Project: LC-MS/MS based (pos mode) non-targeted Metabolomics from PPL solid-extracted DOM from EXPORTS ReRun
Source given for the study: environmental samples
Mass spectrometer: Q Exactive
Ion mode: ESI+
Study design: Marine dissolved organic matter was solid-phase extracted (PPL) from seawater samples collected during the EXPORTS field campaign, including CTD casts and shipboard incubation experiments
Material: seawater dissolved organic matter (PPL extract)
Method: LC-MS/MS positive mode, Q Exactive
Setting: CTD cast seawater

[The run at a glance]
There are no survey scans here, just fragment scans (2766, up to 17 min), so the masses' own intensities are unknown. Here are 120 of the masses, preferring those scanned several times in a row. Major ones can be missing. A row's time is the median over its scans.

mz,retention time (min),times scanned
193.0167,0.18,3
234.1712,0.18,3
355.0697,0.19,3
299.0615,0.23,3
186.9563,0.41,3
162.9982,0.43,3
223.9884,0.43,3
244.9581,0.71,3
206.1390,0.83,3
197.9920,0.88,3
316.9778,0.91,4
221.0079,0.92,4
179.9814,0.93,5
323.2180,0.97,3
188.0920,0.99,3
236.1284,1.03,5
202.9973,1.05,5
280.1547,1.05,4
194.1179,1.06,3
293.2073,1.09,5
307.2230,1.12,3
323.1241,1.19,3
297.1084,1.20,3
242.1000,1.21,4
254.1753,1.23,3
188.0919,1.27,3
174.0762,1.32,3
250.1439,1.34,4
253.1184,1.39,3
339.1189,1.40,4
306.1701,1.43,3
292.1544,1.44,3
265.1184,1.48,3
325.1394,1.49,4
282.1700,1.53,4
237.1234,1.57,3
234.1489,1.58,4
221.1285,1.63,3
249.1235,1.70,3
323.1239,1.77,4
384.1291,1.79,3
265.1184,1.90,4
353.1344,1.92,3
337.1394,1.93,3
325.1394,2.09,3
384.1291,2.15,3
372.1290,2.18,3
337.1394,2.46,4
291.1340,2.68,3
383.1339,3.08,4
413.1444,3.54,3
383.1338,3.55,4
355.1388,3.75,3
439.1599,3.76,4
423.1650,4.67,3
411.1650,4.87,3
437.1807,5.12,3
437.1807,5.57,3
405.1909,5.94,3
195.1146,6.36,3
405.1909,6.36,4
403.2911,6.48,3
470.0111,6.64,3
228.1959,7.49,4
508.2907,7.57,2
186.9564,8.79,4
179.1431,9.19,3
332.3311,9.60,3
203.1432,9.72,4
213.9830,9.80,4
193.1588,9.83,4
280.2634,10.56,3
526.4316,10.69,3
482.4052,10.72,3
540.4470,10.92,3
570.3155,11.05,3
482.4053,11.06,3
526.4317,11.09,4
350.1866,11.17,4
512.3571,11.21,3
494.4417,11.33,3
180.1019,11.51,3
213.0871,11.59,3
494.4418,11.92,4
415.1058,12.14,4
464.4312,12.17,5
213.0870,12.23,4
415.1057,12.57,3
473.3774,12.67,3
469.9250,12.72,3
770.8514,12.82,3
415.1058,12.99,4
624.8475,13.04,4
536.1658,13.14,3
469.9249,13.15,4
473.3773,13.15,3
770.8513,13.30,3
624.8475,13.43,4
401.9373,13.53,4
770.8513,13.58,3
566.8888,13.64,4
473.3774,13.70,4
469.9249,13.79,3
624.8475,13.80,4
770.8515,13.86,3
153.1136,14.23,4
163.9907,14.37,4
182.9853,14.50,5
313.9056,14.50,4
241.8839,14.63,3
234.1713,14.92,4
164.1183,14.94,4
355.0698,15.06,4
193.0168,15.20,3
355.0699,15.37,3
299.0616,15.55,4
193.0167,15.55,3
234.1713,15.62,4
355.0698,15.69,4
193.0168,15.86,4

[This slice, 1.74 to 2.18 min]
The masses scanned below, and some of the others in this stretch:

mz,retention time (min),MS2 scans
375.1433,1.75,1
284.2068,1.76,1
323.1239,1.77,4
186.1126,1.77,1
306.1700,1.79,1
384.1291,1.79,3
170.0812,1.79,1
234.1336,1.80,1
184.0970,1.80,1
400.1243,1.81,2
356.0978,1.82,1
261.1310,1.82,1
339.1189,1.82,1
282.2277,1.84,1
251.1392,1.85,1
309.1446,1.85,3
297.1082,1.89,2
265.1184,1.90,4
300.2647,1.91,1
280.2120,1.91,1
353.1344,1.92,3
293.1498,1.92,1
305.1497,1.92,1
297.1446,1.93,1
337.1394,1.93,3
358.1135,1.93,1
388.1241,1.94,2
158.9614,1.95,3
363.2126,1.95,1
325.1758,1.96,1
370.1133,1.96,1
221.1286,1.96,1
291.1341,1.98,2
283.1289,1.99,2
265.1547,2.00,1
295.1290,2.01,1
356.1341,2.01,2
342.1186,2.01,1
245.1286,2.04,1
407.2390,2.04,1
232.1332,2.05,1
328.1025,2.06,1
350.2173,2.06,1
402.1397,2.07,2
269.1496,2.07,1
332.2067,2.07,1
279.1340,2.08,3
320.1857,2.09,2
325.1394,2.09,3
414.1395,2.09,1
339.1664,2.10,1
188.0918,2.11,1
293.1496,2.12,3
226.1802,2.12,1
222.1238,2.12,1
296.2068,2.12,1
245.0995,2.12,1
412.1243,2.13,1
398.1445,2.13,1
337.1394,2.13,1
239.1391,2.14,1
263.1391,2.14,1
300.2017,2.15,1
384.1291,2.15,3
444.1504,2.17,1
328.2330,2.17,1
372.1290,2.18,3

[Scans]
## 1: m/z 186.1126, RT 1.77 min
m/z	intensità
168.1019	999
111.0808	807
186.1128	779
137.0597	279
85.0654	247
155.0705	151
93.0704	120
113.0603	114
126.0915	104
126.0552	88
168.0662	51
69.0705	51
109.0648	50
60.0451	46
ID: Composition C9H16NO3+; not identified further. (p = 1.00).
Peaks: 60.0451: C2H6NO+ | 69.0705: C5H9+ | 85.0654: C5H9O+ | 93.0704: C7H9+ (C2H7NO3 lost) | 109.0648: C7H9O+ (C2H7NO2 lost) | 111.0808: C7H11O+ (C2H5NO2 lost) | 113.0603: C6H9O2+ (C3H7NO lost) | 126.0552: C6H8NO2+ (C3H8O lost) | 126.0915: C7H12NO+ (C2H4O2 lost) | 137.0597: C8H9O2+ | 155.0705: C8H11O3+ (CH5N lost) | 168.1019: C9H14NO2+ (H2O lost) | 186.1128: C9H16NO3+ precursor

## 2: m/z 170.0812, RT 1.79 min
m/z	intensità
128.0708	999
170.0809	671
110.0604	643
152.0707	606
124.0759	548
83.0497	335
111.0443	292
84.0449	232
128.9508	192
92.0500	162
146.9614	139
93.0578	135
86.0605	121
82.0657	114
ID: Composition C8H12NO3+; not identified further. (p = 0.99).
Peaks: 82.0657: C5H8N+ (C3H4O3 lost) | 83.0497: C5H7O+ (C3H5NO2 lost) | 84.0449: C4H6NO+ (C4H6O2 lost) | 86.0605: C4H8NO+ (C4H4O2 lost) | 92.0500: C6H6N+ (C2H6O3 lost) | 93.0578: C6H7N+• | 110.0604: C6H8NO+ (C2H4O2 lost) | 111.0443: C6H7O2+ (C2H5NO lost) | 124.0759: C7H10NO+ (CH2O2 lost) | 128.0708: C6H10NO2+ (C2H2O lost) | 152.0707: C8H10NO2+ (H2O lost) | 170.0809: C8H12NO3+ precursor

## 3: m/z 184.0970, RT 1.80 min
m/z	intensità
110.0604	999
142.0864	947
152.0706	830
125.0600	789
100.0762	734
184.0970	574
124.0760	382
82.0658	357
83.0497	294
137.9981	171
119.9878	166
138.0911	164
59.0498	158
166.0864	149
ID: Composition C9H14NO3+; not identified further. (p = 0.99).
Peaks: 59.0498: C3H7O+ | 82.0658: C5H8N+ | 83.0497: C5H7O+ | 100.0762: C5H10NO+ (C4H4O2 lost) | 110.0604: C6H8NO+ (C3H6O2 lost) | 124.0760: C7H10NO+ (C2H4O2 lost) | 125.0600: C7H9O2+ (C2H5NO lost) | 138.0911: C8H12NO+ (CH2O2 lost) | 142.0864: C7H12NO2+ (C2H2O lost) | 152.0706: C8H10NO2+ (CH4O lost) | 166.0864: C9H12NO2+ (H2O lost) | 184.0970: C9H14NO3+ precursor

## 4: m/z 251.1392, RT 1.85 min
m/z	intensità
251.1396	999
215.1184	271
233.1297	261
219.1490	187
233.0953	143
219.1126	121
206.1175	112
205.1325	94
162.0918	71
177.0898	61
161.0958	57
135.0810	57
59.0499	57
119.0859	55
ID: Composition C13H19N2O3+; not identified further. (p = 0.99).
Chance of each structure for C13H18N2O3 [M+H]+: Cladosin C (major tautomer), CC(C)=C1NC(=O)C(C(=N)C=CCC(C)O)=C1O (10%) | not listed (90%)
Peaks: 59.0499: C3H7O+ | 119.0859: C9H11+ | 135.0810: C9H11O+ | 161.0958: C11H13O+ (C2H6N2O2 lost) | 162.0918: C10H12NO+ (C3H7NO2 lost) | 206.1175: C12H16NO2+ (CH3NO lost) | 215.1184: C13H15N2O+ (2 H2O lost) | 219.1126: C12H15N2O2+ (CH4O lost) | 233.1297: C13H17N2O2+ (H2O lost) | 251.1396: C13H19N2O3+ precursor

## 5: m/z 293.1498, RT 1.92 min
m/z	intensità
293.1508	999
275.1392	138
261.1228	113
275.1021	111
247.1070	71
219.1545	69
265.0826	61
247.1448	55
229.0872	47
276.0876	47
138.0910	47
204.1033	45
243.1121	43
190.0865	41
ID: Likely formula C15H20N2O4 ([M+H]+, ion C15H21N2O4+). (p = 0.82).
Peaks: 138.0910: C8H12NO+ | 190.0865: C11H12NO2+ | 204.1033: C12H14NO2+ (C3H7NO2 lost) | 229.0872: C14H13O3+ | 247.1448: C14H19N2O2+ (CH2O2 lost) | 275.1392: C15H19N2O3+ (H2O lost) | 293.1508: C15H21N2O4+ precursor

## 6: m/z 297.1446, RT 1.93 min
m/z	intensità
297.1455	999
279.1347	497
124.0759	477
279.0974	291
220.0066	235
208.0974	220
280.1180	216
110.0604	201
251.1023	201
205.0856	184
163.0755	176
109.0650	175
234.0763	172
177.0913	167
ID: Composition C14H21N2O5+; not identified further. (p = 0.98).
Peaks: 109.0650: C7H9O+ | 110.0604: C6H8NO+ | 124.0759: C7H10NO+ | 163.0755: C10H11O2+ | 177.0913: C11H13O2+ | 205.0856: C12H13O3+ (C2H8N2O2 lost) | 208.0974: C11H14NO3+ (C3H7NO2 lost) | 234.0763: C12H12NO4+ | 279.1347: C14H19N2O4+ (H2O lost) | 280.1180: C14H18NO5+ (NH3 lost) | 297.1455: C14H21N2O5+ precursor

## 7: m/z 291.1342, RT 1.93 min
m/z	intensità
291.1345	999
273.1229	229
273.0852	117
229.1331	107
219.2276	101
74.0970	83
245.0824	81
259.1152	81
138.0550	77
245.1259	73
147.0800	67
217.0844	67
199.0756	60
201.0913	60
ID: Likely formula C15H18N2O4 ([M+H]+, ion C15H19N2O4+).

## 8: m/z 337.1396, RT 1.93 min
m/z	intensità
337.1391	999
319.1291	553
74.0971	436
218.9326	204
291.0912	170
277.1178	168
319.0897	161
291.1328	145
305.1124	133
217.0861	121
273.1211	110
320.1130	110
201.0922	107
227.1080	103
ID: Likely formula C16H20N2O6 ([M+H]+, ion C16H21N2O6+). A better scan would help confirm this. (p = 0.75).
Peaks: 74.0971: C4H12N+ | 201.0922: C13H13O2+ | 217.0861: C13H13O3+ | 227.1080: C15H15O2+ | 273.1211: C12H19NO6+• | 319.1291: C16H19N2O5+ (H2O lost) | 320.1130: C16H18NO6+ (NH3 lost) | 337.1391: C16H21N2O6+ precursor

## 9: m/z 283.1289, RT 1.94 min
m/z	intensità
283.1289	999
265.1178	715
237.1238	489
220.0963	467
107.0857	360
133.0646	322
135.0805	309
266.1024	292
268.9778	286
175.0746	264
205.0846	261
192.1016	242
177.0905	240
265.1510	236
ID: Composition C13H19N2O5+; not identified further. (p = 0.99).
Peaks: 107.0857: C8H11+ | 133.0646: C9H9O+ | 135.0805: C9H11O+ | 192.1016: C11H14NO2+ (C2H5NO3 lost) | 237.1238: C12H17N2O3+ (CH2O2 lost) | 266.1024: C13H16NO5+ (NH3 lost) | 283.1289: C13H19N2O5+ precursor

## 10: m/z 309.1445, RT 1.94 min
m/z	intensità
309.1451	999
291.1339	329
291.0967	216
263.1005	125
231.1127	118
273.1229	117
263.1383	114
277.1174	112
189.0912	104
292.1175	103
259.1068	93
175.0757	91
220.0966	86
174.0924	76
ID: Likely formula C15H20N2O5 ([M+H]+, ion C15H21N2O5+). (p = 0.78).
Peaks: 174.0924: C11H12NO+ | 175.0757: C11H11O2+ | 189.0912: C12H13O2+ | 220.0966: C12H14NO3+ (C3H7NO2 lost) | 231.1127: C13H15N2O2+ (C2H6O3 lost) | 291.1339: C15H19N2O4+ (H2O lost) | 309.1451: C15H21N2O5+ precursor

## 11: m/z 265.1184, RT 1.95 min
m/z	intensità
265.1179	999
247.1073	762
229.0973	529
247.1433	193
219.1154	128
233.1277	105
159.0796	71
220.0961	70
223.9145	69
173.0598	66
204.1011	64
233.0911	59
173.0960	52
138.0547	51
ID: Composition C13H17N2O4+; not identified further.

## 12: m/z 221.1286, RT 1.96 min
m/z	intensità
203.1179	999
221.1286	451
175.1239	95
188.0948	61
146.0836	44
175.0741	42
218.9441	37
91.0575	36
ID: Likely formula C12H16N2O2 ([M+H]+, ion C12H17N2O2+). (p = 0.79).
Peaks: 175.1239: C11H15N2+ (CH2O2 lost) | 203.1179: C12H15N2O+ (H2O lost) | 221.1286: C12H17N2O2+ precursor

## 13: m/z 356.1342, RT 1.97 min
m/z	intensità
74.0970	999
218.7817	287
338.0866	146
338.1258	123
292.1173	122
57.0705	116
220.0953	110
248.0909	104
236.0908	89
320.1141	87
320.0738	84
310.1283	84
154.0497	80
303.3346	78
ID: Tentative composition C16H22NO8+. A better scan would help confirm this. (p = 0.89).
Peaks: 57.0705: C4H9+ | 74.0970: C4H12N+ | 154.0497: C7H8NO3+ | 320.1141: C16H18NO6+ (2 H2O lost)

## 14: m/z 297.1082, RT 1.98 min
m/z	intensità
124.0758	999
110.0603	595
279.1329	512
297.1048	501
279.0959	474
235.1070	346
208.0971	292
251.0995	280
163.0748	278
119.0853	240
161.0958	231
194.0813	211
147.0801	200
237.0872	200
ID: Likely formula C13H16N2O6 ([M+H]+, ion C13H17N2O6+). (p = 0.82).
Peaks: 110.0603: C6H8NO+ | 119.0853: C9H11+ | 124.0758: C7H10NO+ | 147.0801: C10H11O+ | 161.0958: C11H13O+ | 163.0748: C10H11O2+ | 194.0813: C10H12NO3+ | 208.0971: C11H14NO3+ (C2H3NO3 lost) | 237.0872: C11H13N2O4+ (C2H4O2 lost)

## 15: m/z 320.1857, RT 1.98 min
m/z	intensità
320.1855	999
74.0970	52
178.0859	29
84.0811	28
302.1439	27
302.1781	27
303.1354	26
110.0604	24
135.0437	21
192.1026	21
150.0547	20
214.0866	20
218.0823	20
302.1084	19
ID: Likely formula C18H25NO4 ([M+H]+, ion C18H26NO4+). (p = 0.77).
Peaks: 74.0970: C4H12N+ | 84.0811: C5H10N+ | 110.0604: C6H8NO+ | 135.0437: C8H7O2+ | 150.0547: C8H8NO2+ | 178.0859: C10H12NO2+ | 192.1026: C11H14NO2+ | 218.0823: C12H12NO3+ | 320.1855: C18H26NO4+ precursor

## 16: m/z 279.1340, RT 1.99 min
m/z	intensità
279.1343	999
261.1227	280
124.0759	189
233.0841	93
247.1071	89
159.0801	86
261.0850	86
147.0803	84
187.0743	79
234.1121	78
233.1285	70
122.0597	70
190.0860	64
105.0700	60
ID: Tentative composition C14H19N2O4+. (p = 0.58).
Chance of each structure for C14H18N2O4 [M+H]+: C=CCC1(C(C)C#CC(C)O)C(=O)NC(=O)N(C)C1=O (14%) | not listed (86%)
Peaks: 105.0700: C8H9+ | 122.0597: C7H8NO+ | 124.0759: C7H10NO+ | 147.0803: C10H11O+ | 159.0801: C11H11O+ | 190.0860: C11H12NO2+ (C3H7NO2 lost) | 233.1285: C13H17N2O2+ (CH2O2 lost) | 279.1343: C14H19N2O4+ precursor

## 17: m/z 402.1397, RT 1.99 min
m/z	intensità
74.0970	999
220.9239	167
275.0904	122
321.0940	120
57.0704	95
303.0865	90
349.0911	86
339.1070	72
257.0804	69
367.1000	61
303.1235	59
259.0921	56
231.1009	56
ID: Tentative composition C17H24NO10+. This ion alone may not settle the call. (p = 0.76).
Peaks: 57.0704: C4H9+ | 74.0970: C4H12N+ | 303.0865: C16H15O6+

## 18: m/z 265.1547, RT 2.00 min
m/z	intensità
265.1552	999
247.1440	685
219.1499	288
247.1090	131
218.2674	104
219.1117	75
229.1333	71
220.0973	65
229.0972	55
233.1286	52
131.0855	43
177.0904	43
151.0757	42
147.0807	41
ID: Composition C14H21N2O3+; not identified further. (p = 0.99).
Peaks: 131.0855: C10H11+ | 147.0807: C10H11O+ | 151.0757: C9H11O2+ | 219.1499: C13H19N2O+ (CH2O2 lost) | 220.0973: C12H14NO3+ (C2H7N lost) | 229.1333: C14H17N2O+ (2 H2O lost) | 233.1286: C13H17N2O2+ (CH4O lost) | 247.1440: C14H19N2O2+ (H2O lost) | 265.1552: C14H21N2O3+ precursor

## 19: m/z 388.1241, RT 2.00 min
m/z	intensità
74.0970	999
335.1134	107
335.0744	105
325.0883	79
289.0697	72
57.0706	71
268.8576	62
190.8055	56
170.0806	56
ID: Tentative composition C16H22NO10+. This ion alone may not settle the call. (p = 0.74).
Peaks: 57.0706: C4H9+ | 74.0970: C4H12N+

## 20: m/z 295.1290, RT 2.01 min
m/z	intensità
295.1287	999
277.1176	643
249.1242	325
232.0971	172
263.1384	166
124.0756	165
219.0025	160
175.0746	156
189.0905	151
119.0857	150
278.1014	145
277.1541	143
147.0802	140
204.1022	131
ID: Likely formula C14H18N2O5 ([M+H]+, ion C14H19N2O5+).

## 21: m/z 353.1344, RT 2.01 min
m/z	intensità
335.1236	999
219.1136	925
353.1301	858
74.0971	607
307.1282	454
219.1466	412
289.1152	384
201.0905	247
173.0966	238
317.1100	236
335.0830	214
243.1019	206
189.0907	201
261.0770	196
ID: Tentative composition C16H21N2O7+. A better scan would help confirm this. (p = 0.71).
Peaks: 74.0971: C4H12N+ | 173.0966: C12H13O+ | 189.0907: C12H13O2+ | 219.1136: C12H15N2O2+ | 243.1019: C15H15O3+ | 261.0770: C14H13O5+ (C2H8N2O2 lost)

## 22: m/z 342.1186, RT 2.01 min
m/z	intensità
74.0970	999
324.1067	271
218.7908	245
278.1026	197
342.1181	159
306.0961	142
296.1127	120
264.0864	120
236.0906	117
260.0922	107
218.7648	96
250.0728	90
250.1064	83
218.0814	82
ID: Likely formula C15H19NO8 ([M+H]+, ion C15H20NO8+). (p = 0.85).
Peaks: 74.0970: C4H12N+ | 218.0814: C12H12NO3+ | 260.0922: C14H14NO4+ | 264.0864: C13H14NO5+ (C2H6O3 lost) | 278.1026: C14H16NO5+ (CH2O2 + H2O lost) | 342.1181: C15H20NO8+ precursor

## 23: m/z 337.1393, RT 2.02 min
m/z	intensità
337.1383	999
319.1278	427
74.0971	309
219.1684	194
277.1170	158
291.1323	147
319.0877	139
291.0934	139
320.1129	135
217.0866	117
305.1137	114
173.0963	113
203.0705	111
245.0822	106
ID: Losses from the precursor: NH3 to 320.1129, CH4O to 305.1137. Low-mass fragments fit 173.0963 C12H13O+, 74.0971 C4H12N+.

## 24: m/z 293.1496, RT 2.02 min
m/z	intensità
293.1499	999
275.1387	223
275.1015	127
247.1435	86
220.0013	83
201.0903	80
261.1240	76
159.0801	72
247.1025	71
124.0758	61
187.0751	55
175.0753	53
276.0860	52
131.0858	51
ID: Likely formula C15H20N2O4 ([M+H]+, ion C15H21N2O4+).

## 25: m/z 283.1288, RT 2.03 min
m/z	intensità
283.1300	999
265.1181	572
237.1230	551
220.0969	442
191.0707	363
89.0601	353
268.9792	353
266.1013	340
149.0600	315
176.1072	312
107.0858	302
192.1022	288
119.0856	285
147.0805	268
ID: Composition C13H19N2O5+; not identified further. (p = 0.99).
Peaks: 89.0601: C4H9O2+ | 107.0858: C8H11+ | 119.0856: C9H11+ | 147.0805: C10H11O+ | 149.0600: C9H9O2+ | 176.1072: C11H14NO+ | 191.0707: C11H11O3+ (C2H8N2O2 lost) | 192.1022: C11H14NO2+ (C2H5NO3 lost) | 220.0969: C12H14NO3+ (CH5NO2 lost) | 265.1181: C13H17N2O4+ (H2O lost) | 283.1300: C13H19N2O5+ precursor

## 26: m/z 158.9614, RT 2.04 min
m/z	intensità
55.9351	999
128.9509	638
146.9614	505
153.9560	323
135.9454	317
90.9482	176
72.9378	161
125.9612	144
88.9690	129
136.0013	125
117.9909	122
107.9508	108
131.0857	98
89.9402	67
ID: Likely salt cluster ion. (p = 0.80)

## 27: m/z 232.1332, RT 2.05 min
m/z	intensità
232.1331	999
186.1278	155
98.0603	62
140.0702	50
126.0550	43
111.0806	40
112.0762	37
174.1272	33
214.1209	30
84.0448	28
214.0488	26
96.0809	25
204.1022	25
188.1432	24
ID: Composition C14H18NO2+; not identified further. (p = 1.00).
Peaks: 84.0448: C4H6NO+ | 96.0809: C6H10N+ | 98.0603: C5H8NO+ | 111.0806: C7H11O+ | 112.0762: C6H10NO+ | 126.0550: C6H8NO2+ | 140.0702: C7H10NO2+ (C7H8 lost) | 186.1278: C13H16N+ (CH2O2 lost) | 188.1432: C13H18N+ (CO2 lost) | 204.1022: C12H14NO2+ (C2H4 lost) | 232.1331: C14H18NO2+ precursor

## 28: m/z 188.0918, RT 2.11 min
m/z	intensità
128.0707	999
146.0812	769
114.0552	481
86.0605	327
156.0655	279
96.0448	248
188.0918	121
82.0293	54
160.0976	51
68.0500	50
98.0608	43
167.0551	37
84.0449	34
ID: Composition C8H14NO4+; not identified further. (p = 1.00).
Peaks: 68.0500: C4H6N+ | 82.0293: C4H4NO+ | 86.0605: C4H8NO+ | 96.0448: C5H6NO+ (C3H8O3 lost) | 98.0608: C5H8NO+ (C3H6O3 lost) | 114.0552: C5H8NO2+ (C3H6O2 lost) | 128.0707: C6H10NO2+ (C2H4O2 lost) | 146.0812: C6H12NO3+ (C2H2O lost) | 156.0655: C7H10NO3+ (CH4O lost) | 160.0976: C7H14NO3+ (CO lost) | 188.0918: C8H14NO4+ precursor

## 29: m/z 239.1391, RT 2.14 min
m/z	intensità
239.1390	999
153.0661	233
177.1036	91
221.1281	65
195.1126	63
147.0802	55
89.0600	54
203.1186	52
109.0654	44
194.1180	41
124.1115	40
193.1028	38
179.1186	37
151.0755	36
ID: Composition C12H19N2O3+; not identified further. (p = 0.97).
Peaks: 109.0654: C7H9O+ | 124.1115: C8H14N+ | 147.0802: C10H11O+ (C2H8N2O2 lost) | 151.0755: C9H11O2+ (C3H8N2O lost) | 153.0661: C7H9N2O2+ (C5H10O lost) | 177.1036: C10H13N2O+ (C2H6O2 lost) | 179.1186: C10H15N2O+ (C2H4O2 lost) | 194.1180: C11H16NO2+ (CH3NO lost) | 195.1126: C10H15N2O2+ (C2H4O lost) | 203.1186: C12H15N2O+ (2 H2O lost) | 239.1390: C12H19N2O3+ precursor

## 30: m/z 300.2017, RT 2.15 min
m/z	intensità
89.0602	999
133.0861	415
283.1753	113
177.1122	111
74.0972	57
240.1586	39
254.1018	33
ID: Hexaethylene glycol, OCCOCCOCCOCCOCCOCCO; C12H26O7, [M+NH4]+. No standard was run. (p = 0.93). Likely class: Organooxygen compounds.
Chance of each structure for C12H26O7 [M+NH4]+: Hexaethylene glycol, OCCOCCOCCOCCOCCOCCO (93%) | not listed (7%)
Peaks: 89.0602: C4H9O2+ | 133.0861: C6H13O3+ | 283.1753: C12H27O7+ (NH3 lost)

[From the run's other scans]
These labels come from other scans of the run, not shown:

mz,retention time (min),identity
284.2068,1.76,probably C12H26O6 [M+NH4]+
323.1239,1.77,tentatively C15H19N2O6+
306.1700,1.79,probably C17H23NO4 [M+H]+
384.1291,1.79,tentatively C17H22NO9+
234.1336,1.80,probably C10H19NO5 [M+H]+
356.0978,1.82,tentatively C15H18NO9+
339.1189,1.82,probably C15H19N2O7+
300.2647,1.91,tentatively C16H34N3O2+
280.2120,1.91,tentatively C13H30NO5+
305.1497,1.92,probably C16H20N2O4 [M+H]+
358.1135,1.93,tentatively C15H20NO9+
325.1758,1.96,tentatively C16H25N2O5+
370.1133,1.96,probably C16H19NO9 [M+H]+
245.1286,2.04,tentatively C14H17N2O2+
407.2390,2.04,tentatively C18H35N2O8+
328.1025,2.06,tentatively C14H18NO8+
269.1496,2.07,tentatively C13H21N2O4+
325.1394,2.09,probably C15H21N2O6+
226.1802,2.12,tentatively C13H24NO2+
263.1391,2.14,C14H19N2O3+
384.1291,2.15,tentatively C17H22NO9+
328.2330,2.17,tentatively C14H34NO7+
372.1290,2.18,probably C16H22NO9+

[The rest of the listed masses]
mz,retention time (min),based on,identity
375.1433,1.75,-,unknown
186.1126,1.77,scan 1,C9H16NO3+
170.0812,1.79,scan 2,C8H12NO3+
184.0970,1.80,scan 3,C9H14NO3+
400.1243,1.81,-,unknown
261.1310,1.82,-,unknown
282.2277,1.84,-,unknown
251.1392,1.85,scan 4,C13H19N2O3+
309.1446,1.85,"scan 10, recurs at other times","probably C15H20N2O5 [M+H]+ (perhaps background, or a peak's tail)"
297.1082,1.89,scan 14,probably C13H16N2O6 [M+H]+
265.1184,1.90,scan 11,probably C13H17N2O4+
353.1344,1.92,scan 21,tentatively C16H21N2O7+
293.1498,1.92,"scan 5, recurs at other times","probably C15H20N2O4 [M+H]+ (perhaps background, or a peak's tail)"
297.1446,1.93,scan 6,C14H21N2O5+
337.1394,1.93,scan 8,probably C16H20N2O6 [M+H]+
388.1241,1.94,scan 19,tentatively C16H22NO10+
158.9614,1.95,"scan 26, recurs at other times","probably a salt cluster ion (perhaps background, or a peak's tail)"
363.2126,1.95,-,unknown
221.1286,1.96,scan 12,probably C12H16N2O2 [M+H]+
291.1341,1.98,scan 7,probably C15H18N2O4 [M+H]+
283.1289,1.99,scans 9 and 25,C13H19N2O5+
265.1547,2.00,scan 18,C14H21N2O3+
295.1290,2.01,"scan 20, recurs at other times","probably C14H18N2O5 [M+H]+ (perhaps background, or a peak's tail)"
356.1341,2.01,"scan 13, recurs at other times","tentatively C16H22NO8+ (perhaps background, or a peak's tail)"
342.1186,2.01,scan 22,probably C15H19NO8 [M+H]+
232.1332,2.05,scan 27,C14H18NO2+
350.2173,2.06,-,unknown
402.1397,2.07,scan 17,tentatively C17H24NO10+
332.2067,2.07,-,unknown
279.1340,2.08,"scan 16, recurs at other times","tentatively C14H19N2O4+ (perhaps background, or a peak's tail)"
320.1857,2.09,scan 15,probably C18H25NO4 [M+H]+
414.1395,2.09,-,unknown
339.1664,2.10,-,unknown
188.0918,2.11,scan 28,C8H14NO4+
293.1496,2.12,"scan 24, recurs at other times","probably C15H20N2O4 [M+H]+ (perhaps background, or a peak's tail)"
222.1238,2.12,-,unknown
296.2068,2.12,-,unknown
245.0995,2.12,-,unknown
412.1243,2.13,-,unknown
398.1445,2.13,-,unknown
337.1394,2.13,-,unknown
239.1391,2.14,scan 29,C12H19N2O3+
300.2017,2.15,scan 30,"Hexaethylene glycol, C12H26O7 [M+NH4]+, usually a lab contaminant"
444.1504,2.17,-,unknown